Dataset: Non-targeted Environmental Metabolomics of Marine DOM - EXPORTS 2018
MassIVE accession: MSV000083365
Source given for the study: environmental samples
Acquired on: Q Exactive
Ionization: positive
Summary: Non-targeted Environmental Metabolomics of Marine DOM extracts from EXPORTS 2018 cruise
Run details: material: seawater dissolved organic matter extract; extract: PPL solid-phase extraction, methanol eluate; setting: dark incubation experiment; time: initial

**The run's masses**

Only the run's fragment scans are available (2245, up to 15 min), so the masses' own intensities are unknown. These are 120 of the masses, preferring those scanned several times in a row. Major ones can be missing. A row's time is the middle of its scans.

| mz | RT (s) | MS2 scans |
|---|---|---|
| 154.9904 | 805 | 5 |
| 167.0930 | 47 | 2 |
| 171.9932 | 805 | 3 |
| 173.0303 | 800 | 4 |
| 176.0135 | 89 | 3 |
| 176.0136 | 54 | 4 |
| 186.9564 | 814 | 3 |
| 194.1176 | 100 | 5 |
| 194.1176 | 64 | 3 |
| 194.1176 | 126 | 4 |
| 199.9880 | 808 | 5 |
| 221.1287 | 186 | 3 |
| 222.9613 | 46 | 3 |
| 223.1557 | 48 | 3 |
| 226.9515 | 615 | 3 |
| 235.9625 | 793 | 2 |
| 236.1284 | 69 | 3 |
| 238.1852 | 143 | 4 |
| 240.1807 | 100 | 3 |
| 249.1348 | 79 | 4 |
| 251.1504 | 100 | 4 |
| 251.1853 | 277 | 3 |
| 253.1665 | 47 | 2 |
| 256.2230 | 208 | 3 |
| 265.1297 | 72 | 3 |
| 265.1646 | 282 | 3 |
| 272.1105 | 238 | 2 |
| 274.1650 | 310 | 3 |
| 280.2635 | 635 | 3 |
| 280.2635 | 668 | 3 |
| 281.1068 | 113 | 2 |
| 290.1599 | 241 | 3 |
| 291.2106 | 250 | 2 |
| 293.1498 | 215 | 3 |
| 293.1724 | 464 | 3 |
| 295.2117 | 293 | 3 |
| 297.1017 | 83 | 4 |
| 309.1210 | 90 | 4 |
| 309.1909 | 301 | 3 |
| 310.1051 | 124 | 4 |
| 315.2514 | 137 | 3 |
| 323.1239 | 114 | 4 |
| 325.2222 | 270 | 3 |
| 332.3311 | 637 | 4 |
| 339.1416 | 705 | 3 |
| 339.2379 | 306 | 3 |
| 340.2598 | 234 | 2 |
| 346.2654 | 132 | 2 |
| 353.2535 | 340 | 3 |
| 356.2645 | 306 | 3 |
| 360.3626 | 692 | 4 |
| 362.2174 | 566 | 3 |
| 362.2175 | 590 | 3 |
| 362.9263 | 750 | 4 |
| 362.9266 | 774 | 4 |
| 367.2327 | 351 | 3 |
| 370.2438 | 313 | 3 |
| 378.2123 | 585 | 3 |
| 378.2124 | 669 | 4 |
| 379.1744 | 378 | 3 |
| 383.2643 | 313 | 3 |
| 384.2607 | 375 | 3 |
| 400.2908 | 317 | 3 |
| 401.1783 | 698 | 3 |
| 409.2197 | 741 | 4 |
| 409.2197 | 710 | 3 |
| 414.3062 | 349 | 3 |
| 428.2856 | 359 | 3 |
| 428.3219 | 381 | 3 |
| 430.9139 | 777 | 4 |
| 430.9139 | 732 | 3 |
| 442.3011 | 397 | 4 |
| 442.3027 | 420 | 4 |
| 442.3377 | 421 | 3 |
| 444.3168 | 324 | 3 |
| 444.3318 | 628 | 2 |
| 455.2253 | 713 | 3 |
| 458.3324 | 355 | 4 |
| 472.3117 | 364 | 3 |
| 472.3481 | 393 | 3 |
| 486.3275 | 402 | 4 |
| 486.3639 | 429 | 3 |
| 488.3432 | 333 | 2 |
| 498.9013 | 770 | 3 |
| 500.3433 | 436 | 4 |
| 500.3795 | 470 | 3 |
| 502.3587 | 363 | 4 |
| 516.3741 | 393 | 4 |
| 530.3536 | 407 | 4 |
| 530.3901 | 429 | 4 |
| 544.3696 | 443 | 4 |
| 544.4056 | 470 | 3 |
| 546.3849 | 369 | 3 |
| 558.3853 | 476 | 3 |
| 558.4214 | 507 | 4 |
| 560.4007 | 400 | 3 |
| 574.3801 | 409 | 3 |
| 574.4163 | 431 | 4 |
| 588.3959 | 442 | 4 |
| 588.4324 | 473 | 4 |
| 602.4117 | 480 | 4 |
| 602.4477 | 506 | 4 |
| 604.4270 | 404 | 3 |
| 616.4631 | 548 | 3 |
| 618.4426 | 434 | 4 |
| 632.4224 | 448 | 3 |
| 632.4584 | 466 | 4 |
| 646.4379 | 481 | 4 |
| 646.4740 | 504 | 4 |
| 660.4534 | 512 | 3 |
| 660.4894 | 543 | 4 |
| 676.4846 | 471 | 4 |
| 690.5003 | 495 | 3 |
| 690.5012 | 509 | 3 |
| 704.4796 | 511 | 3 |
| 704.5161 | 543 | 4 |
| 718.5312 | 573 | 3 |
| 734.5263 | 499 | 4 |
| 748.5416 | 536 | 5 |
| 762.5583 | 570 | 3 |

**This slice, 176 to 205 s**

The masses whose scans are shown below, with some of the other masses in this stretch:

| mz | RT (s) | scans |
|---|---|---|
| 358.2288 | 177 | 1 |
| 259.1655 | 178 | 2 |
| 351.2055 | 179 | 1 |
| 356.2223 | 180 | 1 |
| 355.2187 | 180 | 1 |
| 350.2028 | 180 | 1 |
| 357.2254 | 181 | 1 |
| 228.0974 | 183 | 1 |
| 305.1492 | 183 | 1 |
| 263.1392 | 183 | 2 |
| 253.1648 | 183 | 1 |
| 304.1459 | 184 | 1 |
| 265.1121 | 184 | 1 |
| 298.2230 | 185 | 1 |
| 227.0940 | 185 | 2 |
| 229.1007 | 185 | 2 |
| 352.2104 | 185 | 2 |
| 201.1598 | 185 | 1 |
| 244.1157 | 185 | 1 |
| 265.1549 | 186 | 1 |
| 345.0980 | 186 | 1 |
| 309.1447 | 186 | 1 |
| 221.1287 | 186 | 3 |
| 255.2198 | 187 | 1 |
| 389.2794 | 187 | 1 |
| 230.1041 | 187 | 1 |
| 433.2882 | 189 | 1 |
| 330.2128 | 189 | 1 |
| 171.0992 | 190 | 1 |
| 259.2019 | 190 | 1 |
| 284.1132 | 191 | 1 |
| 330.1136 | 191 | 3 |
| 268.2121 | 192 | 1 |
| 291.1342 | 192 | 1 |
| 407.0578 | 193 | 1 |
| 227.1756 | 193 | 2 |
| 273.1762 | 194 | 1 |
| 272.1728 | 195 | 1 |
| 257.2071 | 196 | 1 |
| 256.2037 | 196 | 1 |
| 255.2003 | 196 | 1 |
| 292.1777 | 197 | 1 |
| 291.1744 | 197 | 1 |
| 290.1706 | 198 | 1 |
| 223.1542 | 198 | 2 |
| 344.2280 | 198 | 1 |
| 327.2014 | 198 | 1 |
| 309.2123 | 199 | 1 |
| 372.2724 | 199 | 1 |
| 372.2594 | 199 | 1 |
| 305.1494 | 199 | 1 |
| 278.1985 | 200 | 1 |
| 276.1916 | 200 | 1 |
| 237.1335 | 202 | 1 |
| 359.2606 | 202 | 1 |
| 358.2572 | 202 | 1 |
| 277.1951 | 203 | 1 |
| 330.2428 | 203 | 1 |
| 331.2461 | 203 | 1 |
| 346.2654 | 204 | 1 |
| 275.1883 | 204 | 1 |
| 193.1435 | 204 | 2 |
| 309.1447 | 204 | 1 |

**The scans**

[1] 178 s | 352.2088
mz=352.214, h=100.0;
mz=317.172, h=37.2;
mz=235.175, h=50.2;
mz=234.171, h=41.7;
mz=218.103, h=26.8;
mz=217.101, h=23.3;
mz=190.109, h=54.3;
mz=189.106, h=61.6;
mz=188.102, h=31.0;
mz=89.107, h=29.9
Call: Neutral losses: H2O + NH3 to 317.172. No formula scored well. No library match.

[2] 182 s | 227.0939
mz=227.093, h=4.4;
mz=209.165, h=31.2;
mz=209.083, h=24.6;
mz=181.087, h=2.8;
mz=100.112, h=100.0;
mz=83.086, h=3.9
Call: Neutral losses: H2O to 209.083. Small ions: 100.112 C6H14N+. No formula scored well. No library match.

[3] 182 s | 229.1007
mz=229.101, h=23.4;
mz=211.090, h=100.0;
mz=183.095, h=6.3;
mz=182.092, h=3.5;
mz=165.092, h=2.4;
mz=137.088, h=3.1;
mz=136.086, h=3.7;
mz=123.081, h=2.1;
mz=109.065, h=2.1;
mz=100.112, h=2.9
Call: Ion C10H17N2O2S+, likely [M+H]+ of C10H16N2O2S; structure open. (p = 0.83).
Fragment ions:
  229.101 C10H17N2O2S+ (precursor)
  211.090 C10H15N2OS+ (H2O lost)
  183.095 C9H15N2S+ (CH2O2 lost)

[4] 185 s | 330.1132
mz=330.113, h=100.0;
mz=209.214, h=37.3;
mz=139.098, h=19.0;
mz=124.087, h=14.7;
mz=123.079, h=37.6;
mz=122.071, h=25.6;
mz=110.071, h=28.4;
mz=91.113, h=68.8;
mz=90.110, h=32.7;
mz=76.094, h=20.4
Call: Small ions: 139.098 C6H11N4+, 124.087 C6H10N3+, 122.071 C6H8N3+, 110.071 C5H8N3+. Often a marker: 110.071 (histidine immonium); isomers are possible. No formula scored well. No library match.

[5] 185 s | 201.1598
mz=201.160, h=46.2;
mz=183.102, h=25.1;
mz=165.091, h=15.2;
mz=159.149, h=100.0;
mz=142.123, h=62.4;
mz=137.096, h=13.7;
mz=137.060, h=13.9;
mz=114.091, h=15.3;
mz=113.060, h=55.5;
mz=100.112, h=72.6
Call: The ion is C10H21N2O2+. A better scan would help confirm this. (p = 0.98).
Fragment ions:
  201.160 C10H21N2O2+ (precursor)
  159.149 C8H19N2O+ (C2H2O lost)
  142.123 C8H16NO+ (C2H5NO lost)
  137.096 C9H13O+
  114.091 C6H12NO+ (C4H9NO lost)
  113.060 C6H9O2+ (C4H12N2 lost)
  100.112 C6H14N+

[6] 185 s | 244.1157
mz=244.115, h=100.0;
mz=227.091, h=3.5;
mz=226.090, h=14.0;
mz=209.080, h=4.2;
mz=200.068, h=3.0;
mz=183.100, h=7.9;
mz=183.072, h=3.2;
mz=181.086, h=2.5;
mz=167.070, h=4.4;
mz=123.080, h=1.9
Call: No formula scored well. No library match.

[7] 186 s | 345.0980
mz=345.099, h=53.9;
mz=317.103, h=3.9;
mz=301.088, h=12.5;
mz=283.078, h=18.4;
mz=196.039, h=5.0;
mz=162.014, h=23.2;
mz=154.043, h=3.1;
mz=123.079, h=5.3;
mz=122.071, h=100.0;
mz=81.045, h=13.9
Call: Small ions: 122.071 C6H8N3+, 81.045 C4H5N2+. No formula scored well. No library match.

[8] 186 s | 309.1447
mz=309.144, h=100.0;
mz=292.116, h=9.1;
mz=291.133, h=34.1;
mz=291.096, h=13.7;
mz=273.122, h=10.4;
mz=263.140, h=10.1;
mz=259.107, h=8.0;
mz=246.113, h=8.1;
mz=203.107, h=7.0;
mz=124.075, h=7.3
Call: The ion is C15H21N2O5+. (p = 0.99).
Fragment ions:
  309.144 C15H21N2O5+ (precursor)
  291.133 C15H19N2O4+ (H2O lost)
  259.107 C14H15N2O3+
  246.113 C14H16NO3+ (CH5NO2 lost)
  203.107 C13H15O2+
  124.075 C7H10NO+

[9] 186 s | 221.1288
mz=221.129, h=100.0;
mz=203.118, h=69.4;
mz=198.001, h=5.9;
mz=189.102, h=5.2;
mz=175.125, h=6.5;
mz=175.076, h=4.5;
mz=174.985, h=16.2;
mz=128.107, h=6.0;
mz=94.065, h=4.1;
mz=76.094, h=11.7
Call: Ion C12H17N2O2+, likely [M+H]+ of C12H16N2O2; structure open. A better scan would help confirm this. (p = 0.71).
Fragment ions:
  221.129 C12H17N2O2+ (precursor)
  203.118 C12H15N2O+ (H2O lost)
  189.102 C11H13N2O+ (CH4O lost)
  175.076 C11H11O2+ (CH6N2 lost)
  128.107 C7H14NO+ (C5H3NO lost)
  94.065 C6H8N+

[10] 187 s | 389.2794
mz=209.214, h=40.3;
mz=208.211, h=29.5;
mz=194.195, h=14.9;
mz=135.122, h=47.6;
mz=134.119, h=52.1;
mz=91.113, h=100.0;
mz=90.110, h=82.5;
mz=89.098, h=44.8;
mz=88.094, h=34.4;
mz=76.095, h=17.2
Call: No formula scored well. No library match.

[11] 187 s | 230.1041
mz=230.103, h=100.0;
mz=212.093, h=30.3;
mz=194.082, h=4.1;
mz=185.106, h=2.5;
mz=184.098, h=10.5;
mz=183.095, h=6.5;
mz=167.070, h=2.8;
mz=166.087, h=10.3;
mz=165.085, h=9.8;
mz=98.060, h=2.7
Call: Neutral losses: H2O to 212.093, 2 H2O to 194.082, CH2O2 to 184.098, CH2O2 + H2O to 166.087. Small ions: 98.060 C5H8NO+. No formula scored well. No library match.

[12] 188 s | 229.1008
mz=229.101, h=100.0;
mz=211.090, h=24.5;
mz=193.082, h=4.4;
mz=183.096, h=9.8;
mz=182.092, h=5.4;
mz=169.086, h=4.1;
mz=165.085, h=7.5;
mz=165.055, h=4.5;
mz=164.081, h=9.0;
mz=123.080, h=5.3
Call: Ion C10H17N2O2S+, likely [M+H]+ of C10H16N2O2S; structure open. A better scan would help confirm this. (p = 0.80).
Fragment ions:
  229.101 C10H17N2O2S+ (precursor)
  211.090 C10H15N2OS+ (H2O lost)
  183.096 C9H15N2S+ (CH2O2 lost)
  123.080 C8H11O+

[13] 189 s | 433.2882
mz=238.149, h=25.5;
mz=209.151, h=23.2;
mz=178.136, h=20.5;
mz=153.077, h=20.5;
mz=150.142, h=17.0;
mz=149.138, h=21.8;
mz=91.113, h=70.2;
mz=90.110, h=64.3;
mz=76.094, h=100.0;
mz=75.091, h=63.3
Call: Small ions: 153.077 C6H9N4O+. No formula scored well. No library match.

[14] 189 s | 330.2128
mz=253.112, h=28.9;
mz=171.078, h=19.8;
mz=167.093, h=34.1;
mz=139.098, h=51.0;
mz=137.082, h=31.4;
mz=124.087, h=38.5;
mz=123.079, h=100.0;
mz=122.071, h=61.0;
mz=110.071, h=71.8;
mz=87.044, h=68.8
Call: Tentative composition C13H32NO8+. A better scan would help confirm this.

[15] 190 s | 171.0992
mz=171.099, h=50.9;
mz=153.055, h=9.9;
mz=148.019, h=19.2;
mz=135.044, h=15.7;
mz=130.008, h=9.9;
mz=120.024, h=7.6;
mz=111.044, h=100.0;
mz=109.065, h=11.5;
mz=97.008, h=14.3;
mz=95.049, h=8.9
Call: Small ions: 111.044 C6H7O2+, 95.049 C6H7O+. No formula scored well. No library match.

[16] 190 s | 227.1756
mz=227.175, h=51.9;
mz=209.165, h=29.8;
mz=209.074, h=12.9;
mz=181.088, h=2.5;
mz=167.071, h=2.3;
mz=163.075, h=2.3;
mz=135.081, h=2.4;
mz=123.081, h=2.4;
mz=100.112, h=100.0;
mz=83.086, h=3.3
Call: Ion C12H23N2O2+, likely [M+H]+ of C12H22N2O2; structure open. (p = 0.81).
Possible structures for C12H22N2O2 [M+H]+ (probability):
  1,8-diazacyclotetradecane-2,7-dione, O=C1CCCCC(=O)NCCCCCCN1 0.47
  none of these 0.53
Fragment ions:
  227.175 C12H23N2O2+ (precursor)
  209.165 C12H21N2O+ (H2O lost)
  100.112 C6H14N+

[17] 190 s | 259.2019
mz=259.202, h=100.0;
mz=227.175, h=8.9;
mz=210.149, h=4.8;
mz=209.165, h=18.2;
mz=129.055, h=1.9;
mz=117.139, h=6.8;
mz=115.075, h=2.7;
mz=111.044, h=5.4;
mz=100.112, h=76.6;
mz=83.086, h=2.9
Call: Ion C13H27N2O3+, likely [M+H]+ of C13H26N2O3; structure open. (p = 0.99). Class: Fatty Acyls.
Possible structures for C13H26N2O3 [M+H]+ (probability):
  methyl 6-(6-aminohexylamino)-6-oxohexanoate, COC(=O)CCCCC(=O)NCCCCCCN 0.45
  7-(6-aminohexylamino)-7-oxoheptanoic acid, NCCCCCCNC(=O)CCCCCC(=O)O 0.18
  none of these 0.37
Fragment ions:
  259.202 C13H27N2O3+ (precursor)
  227.175 C12H23N2O2+ (CH4O lost)
  210.149 C12H20NO2+
  209.165 C12H21N2O+
  117.139 C6H17N2+
  111.044 C6H7O2+
  100.112 C6H14N+

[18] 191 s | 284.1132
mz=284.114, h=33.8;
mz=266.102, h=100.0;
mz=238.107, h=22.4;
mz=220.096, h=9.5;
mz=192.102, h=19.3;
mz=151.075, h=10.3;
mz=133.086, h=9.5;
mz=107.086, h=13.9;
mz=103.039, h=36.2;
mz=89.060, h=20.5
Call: Ion C13H18NO6+, likely [M+H]+ of C13H17NO6; structure open. (p = 0.95).
Fragment ions:
  284.114 C13H18NO6+ (precursor)
  266.102 C13H16NO5+ (H2O lost)
  238.107 C12H16NO4+ (CH2O2 lost)
  220.096 C12H14NO3+ (CH2O2 + H2O lost)
  192.102 C11H14NO2+ (C2H4O4 lost)
  151.075 C9H11O2+
  133.086 C6H13O3+
  107.086 C8H11+
  103.039 C4H7O3+
  89.060 C4H9O2+

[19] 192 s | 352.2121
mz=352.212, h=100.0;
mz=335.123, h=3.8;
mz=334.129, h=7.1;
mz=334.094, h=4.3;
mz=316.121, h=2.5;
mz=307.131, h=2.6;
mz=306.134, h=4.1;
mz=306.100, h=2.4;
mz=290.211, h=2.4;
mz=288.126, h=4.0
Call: Tentative composition C19H30NO5+.

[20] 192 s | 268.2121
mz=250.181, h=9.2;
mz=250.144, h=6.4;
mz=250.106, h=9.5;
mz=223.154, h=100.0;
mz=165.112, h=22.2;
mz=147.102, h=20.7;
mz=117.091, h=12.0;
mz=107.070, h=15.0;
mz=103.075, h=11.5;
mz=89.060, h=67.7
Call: Ion C12H30NO5+, likely [M+NH4]+ of C12H26O5; structure open. (p = 0.86).
Fragment ions:
  223.154 C10H23O5+ (C2H7N lost)
  165.112 C7H17O4+
  147.102 C7H15O3+
  117.091 C6H13O2+
  107.070 C4H11O3+
  103.075 C5H11O2+
  89.060 C4H9O2+

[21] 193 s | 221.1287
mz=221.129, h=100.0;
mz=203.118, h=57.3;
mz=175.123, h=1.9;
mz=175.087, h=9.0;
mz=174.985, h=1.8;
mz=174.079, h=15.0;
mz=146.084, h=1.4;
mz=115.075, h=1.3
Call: Ion C12H17N2O2+, likely [M+H]+ of C12H16N2O2; structure open. (p = 0.93).
Fragment ions:
  221.129 C12H17N2O2+ (precursor)
  203.118 C12H15N2O+ (H2O lost)
  175.087 C10H11N2O+ (C2H6O lost)
  174.079 C10H10N2O+•

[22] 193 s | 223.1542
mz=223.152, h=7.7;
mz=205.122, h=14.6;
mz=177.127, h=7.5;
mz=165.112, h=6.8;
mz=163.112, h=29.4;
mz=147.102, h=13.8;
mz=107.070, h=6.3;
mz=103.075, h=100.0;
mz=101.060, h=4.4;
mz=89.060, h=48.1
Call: Ion C10H23O5+, likely [M+H]+ of C10H22O5; structure open. (p = 0.92). Class: Organooxygen compounds.
Possible structures for C10H22O5 [M+H]+ (probability):
  CC(O)COC(C)COCCOCCO (in silico) 0.16
  2-[2-[2-(2-hydroxyethoxy)ethoxy]propoxy]propan-1-ol, CC(CO)OCC(C)OCCOCCO 0.08
  CC(CO)OC(C)COCCOCCO (in silico) 0.03
  none of these 0.73
Fragment ions:
  223.152 C10H23O5+ (precursor)
  165.112 C7H17O4+ (C3H6O lost)
  147.102 C7H15O3+ (C3H8O2 lost)
  107.070 C4H11O3+
  103.075 C5H11O2+
  101.060 C5H9O2+
  89.060 C4H9O2+

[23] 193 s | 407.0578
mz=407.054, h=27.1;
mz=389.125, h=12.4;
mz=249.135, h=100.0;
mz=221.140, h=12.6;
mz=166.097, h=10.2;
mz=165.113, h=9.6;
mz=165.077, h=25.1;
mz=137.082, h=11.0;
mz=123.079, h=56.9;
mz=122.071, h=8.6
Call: Small ions: 166.097 C8H12N3O+, 165.113 C8H13N4+, 137.082 C6H9N4+, 122.071 C6H8N3+. No formula scored well. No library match.

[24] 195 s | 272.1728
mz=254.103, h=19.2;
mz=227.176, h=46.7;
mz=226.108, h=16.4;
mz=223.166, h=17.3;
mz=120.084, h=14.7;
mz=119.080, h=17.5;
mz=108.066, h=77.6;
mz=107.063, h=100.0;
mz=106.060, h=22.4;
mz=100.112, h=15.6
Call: Small ions: 100.112 C6H14N+. No formula scored well. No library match.

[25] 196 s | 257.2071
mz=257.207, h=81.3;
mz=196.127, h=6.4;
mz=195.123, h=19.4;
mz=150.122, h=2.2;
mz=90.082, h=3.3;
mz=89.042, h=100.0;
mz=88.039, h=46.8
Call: Tentative composition C10H29N2O5+. Another ion of the same compound would help confirm this.

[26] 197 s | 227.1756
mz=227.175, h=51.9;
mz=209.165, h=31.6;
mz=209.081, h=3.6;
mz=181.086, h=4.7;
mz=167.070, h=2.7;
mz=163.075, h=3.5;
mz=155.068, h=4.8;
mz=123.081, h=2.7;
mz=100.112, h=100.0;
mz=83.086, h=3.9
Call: The ion is C12H23N2O2+. (p = 1.00).
Fragment ions:
  227.175 C12H23N2O2+ (precursor)
  209.165 C12H21N2O+ (H2O lost)
  100.112 C6H14N+

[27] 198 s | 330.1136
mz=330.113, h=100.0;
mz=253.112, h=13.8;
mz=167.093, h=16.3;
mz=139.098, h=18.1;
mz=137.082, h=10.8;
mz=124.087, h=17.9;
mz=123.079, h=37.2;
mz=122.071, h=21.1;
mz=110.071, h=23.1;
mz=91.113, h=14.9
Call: Small ions: 139.098 C6H11N4+, 137.082 C6H9N4+, 124.087 C6H10N3+, 122.071 C6H8N3+, 110.071 C5H8N3+. Often a marker: 110.071 (histidine immonium); isomers are possible. No formula scored well. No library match.

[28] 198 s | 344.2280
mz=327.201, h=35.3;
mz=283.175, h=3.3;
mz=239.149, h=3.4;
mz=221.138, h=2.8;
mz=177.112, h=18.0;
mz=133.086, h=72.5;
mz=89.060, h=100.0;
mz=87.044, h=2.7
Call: [M+NH4]+ of C14H30O8: heptaethylene glycol, OCCOCCOCCOCCOCCOCCOCCO. (p = 0.96). Class: Organooxygen compounds.
Possible structures for C14H30O8 [M+NH4]+ (probability):
  heptaethylene glycol, OCCOCCOCCOCCOCCOCCOCCO 0.96
  none of these 0.04
Fragment ions:
  327.201 C14H31O8+ (NH3 lost)
  177.112 C8H17O4+
  133.086 C6H13O3+
  89.060 C4H9O2+

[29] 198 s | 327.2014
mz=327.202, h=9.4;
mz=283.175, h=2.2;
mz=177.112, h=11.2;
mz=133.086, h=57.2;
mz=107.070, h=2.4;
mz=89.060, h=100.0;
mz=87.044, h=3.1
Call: Comes out with scan 28, and the two masses fit one molecule, C14H30O8, as [M+NH4]+ there and [M+H]+ here. That would make the ion C14H31O8+.
Fragment ions:
  327.202 C14H31O8+ (precursor)
  177.112 C8H17O4+
  133.086 C6H13O3+
  89.060 C4H9O2+

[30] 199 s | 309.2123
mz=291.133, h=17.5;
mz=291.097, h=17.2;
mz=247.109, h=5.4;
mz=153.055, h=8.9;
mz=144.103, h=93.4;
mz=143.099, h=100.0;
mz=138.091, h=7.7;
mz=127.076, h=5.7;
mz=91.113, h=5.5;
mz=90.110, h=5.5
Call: No formula scored well. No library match.

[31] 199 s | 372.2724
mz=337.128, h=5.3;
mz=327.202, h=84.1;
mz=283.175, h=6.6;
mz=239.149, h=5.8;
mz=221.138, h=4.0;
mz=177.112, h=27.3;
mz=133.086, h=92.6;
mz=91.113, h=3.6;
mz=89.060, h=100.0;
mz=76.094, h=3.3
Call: Small ions: 133.086 C6H13O3+, 89.060 C4H9O2+. Often a marker: 133.086 (polyethylene glycol unit), 89.060 (polyethylene glycol unit); isomers are possible. No formula scored well. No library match.

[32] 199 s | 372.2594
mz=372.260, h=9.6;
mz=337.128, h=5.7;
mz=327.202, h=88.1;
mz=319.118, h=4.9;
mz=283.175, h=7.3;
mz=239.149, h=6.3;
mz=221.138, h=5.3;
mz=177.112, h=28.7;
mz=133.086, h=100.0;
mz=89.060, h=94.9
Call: Ion C16H38NO8+, likely [M+NH4]+ of C16H34O8; structure open. (p = 0.96).
Possible structures for C16H34O8 [M+NH4]+ (probability):
  CCOCCOCCOCCOCCOCCOCCOCCO 0.20
  none of these 0.80
Fragment ions:
  372.260 C16H38NO8+ (precursor)
  327.202 C14H31O8+ (C2H7N lost)
  283.175 C12H27O7+ (C4H11NO lost)
  239.149 C10H23O6+
  177.112 C8H17O4+
  133.086 C6H13O3+
  89.060 C4H9O2+

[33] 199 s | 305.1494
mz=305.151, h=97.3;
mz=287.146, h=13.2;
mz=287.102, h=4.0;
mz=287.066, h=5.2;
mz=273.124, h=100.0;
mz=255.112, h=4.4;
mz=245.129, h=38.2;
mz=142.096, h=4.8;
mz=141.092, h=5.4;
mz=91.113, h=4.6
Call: Ion C16H21N2O4+, likely [M+H]+ of C16H20N2O4; structure open. A better scan would help confirm this. (p = 0.83).
Possible structures for C16H20N2O4 [M+H]+ (probability):
  Tomaymycin, CC=C1CC2C(OC)Nc3cc(O)c(OC)cc3C(=O)N2C1 0.34
  none of these 0.66
Fragment ions:
  305.151 C16H21N2O4+ (precursor)
  273.124 C15H17N2O3+ (CH4O lost)
  255.112 C15H15N2O2+
  245.129 C14H17N2O2+ (C2H4O2 lost)

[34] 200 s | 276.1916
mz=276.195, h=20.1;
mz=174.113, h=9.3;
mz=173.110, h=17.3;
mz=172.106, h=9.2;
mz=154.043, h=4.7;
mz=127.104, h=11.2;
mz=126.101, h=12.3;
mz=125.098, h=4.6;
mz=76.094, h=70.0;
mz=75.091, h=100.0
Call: The ion is C12H26N3O4+. Another ion of the same compound would help confirm this.

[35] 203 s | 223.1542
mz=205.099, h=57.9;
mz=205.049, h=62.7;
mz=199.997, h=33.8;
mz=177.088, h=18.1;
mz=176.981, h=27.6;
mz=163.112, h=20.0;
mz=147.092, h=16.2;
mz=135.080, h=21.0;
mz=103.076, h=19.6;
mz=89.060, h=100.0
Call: Small ions: 147.092 C9H11N2+, 103.076 C5H11O2+, 89.060 C4H9O2+. Often a marker: 89.060 (polyethylene glycol unit); isomers are possible. No formula scored well. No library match.

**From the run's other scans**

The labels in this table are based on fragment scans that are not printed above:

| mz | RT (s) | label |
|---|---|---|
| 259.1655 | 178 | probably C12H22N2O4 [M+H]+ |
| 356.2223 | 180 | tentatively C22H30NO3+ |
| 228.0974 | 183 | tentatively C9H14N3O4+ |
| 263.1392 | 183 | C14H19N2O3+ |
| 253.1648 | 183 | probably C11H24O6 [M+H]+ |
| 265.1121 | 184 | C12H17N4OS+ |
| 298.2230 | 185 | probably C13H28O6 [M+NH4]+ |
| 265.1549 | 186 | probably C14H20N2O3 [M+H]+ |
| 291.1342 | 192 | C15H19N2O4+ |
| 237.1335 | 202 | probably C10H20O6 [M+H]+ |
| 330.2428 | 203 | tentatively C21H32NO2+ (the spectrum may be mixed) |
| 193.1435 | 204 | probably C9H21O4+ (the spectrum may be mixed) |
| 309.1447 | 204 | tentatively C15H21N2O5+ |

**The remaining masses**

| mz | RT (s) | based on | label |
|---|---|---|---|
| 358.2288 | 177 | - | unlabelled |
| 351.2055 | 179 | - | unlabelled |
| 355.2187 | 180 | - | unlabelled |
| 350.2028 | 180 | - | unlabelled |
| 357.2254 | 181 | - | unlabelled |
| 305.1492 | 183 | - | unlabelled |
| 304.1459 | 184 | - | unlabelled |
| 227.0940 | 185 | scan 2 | unlabelled |
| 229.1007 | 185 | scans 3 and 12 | probably C10H16N2O2S [M+H]+ |
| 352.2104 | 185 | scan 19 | tentatively C19H30NO5+ |
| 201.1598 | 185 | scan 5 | probably C10H21N2O2+ |
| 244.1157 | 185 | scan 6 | unlabelled |
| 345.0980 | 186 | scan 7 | unlabelled |
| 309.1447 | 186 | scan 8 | C15H21N2O5+ |
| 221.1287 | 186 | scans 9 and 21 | probably C12H16N2O2 [M+H]+ |
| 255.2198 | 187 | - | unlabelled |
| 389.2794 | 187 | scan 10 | unlabelled |
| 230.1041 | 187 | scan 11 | unlabelled |
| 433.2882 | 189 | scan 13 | unlabelled |
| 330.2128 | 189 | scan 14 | tentatively C13H32NO8+ |
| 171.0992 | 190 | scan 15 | unlabelled |
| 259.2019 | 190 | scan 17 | probably C13H26N2O3 [M+H]+ |
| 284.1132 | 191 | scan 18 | probably C13H17NO6 [M+H]+ |
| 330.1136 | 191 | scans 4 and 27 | unlabelled |
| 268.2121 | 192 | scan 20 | probably C12H26O5 [M+NH4]+ |
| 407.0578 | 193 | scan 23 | unlabelled |
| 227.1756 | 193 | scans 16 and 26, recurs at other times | probably C12H22N2O2 [M+H]+ (perhaps background, or a peak's tail) |
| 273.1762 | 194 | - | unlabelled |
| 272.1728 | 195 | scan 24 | unlabelled |
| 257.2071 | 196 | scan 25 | tentatively C10H29N2O5+ |
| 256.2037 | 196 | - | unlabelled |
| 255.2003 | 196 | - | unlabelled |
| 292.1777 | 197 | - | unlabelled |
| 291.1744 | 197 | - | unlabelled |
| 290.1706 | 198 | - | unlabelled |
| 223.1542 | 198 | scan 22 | probably C10H22O5 [M+H]+ |
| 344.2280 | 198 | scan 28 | heptaethylene glycol, C14H30O8 [M+NH4]+, usually a lab contaminant |
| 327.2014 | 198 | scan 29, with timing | probably [M+H]+ of the molecule that gives 344.2280 (heptaethylene glycol), usually a lab contaminant |
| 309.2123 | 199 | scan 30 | unlabelled |
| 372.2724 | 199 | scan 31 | unlabelled |
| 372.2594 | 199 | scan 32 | probably C16H34O8 [M+NH4]+, in a PEG-type series, so probably a contaminant |
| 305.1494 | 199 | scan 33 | probably C16H20N2O4 [M+H]+ |
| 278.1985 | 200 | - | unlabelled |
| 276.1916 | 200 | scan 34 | probably C12H26N3O4+ |
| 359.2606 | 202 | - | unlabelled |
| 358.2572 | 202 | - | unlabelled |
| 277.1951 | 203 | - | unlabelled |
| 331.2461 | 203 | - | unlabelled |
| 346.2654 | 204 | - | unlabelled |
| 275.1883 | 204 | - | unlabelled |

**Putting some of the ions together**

- At 198 s, 2 masses probably come from one molecule, heptaethylene glycol (C14H30O8), usually a lab contaminant: 344.2280 [M+NH4]+ and 327.2014 [M+H]+.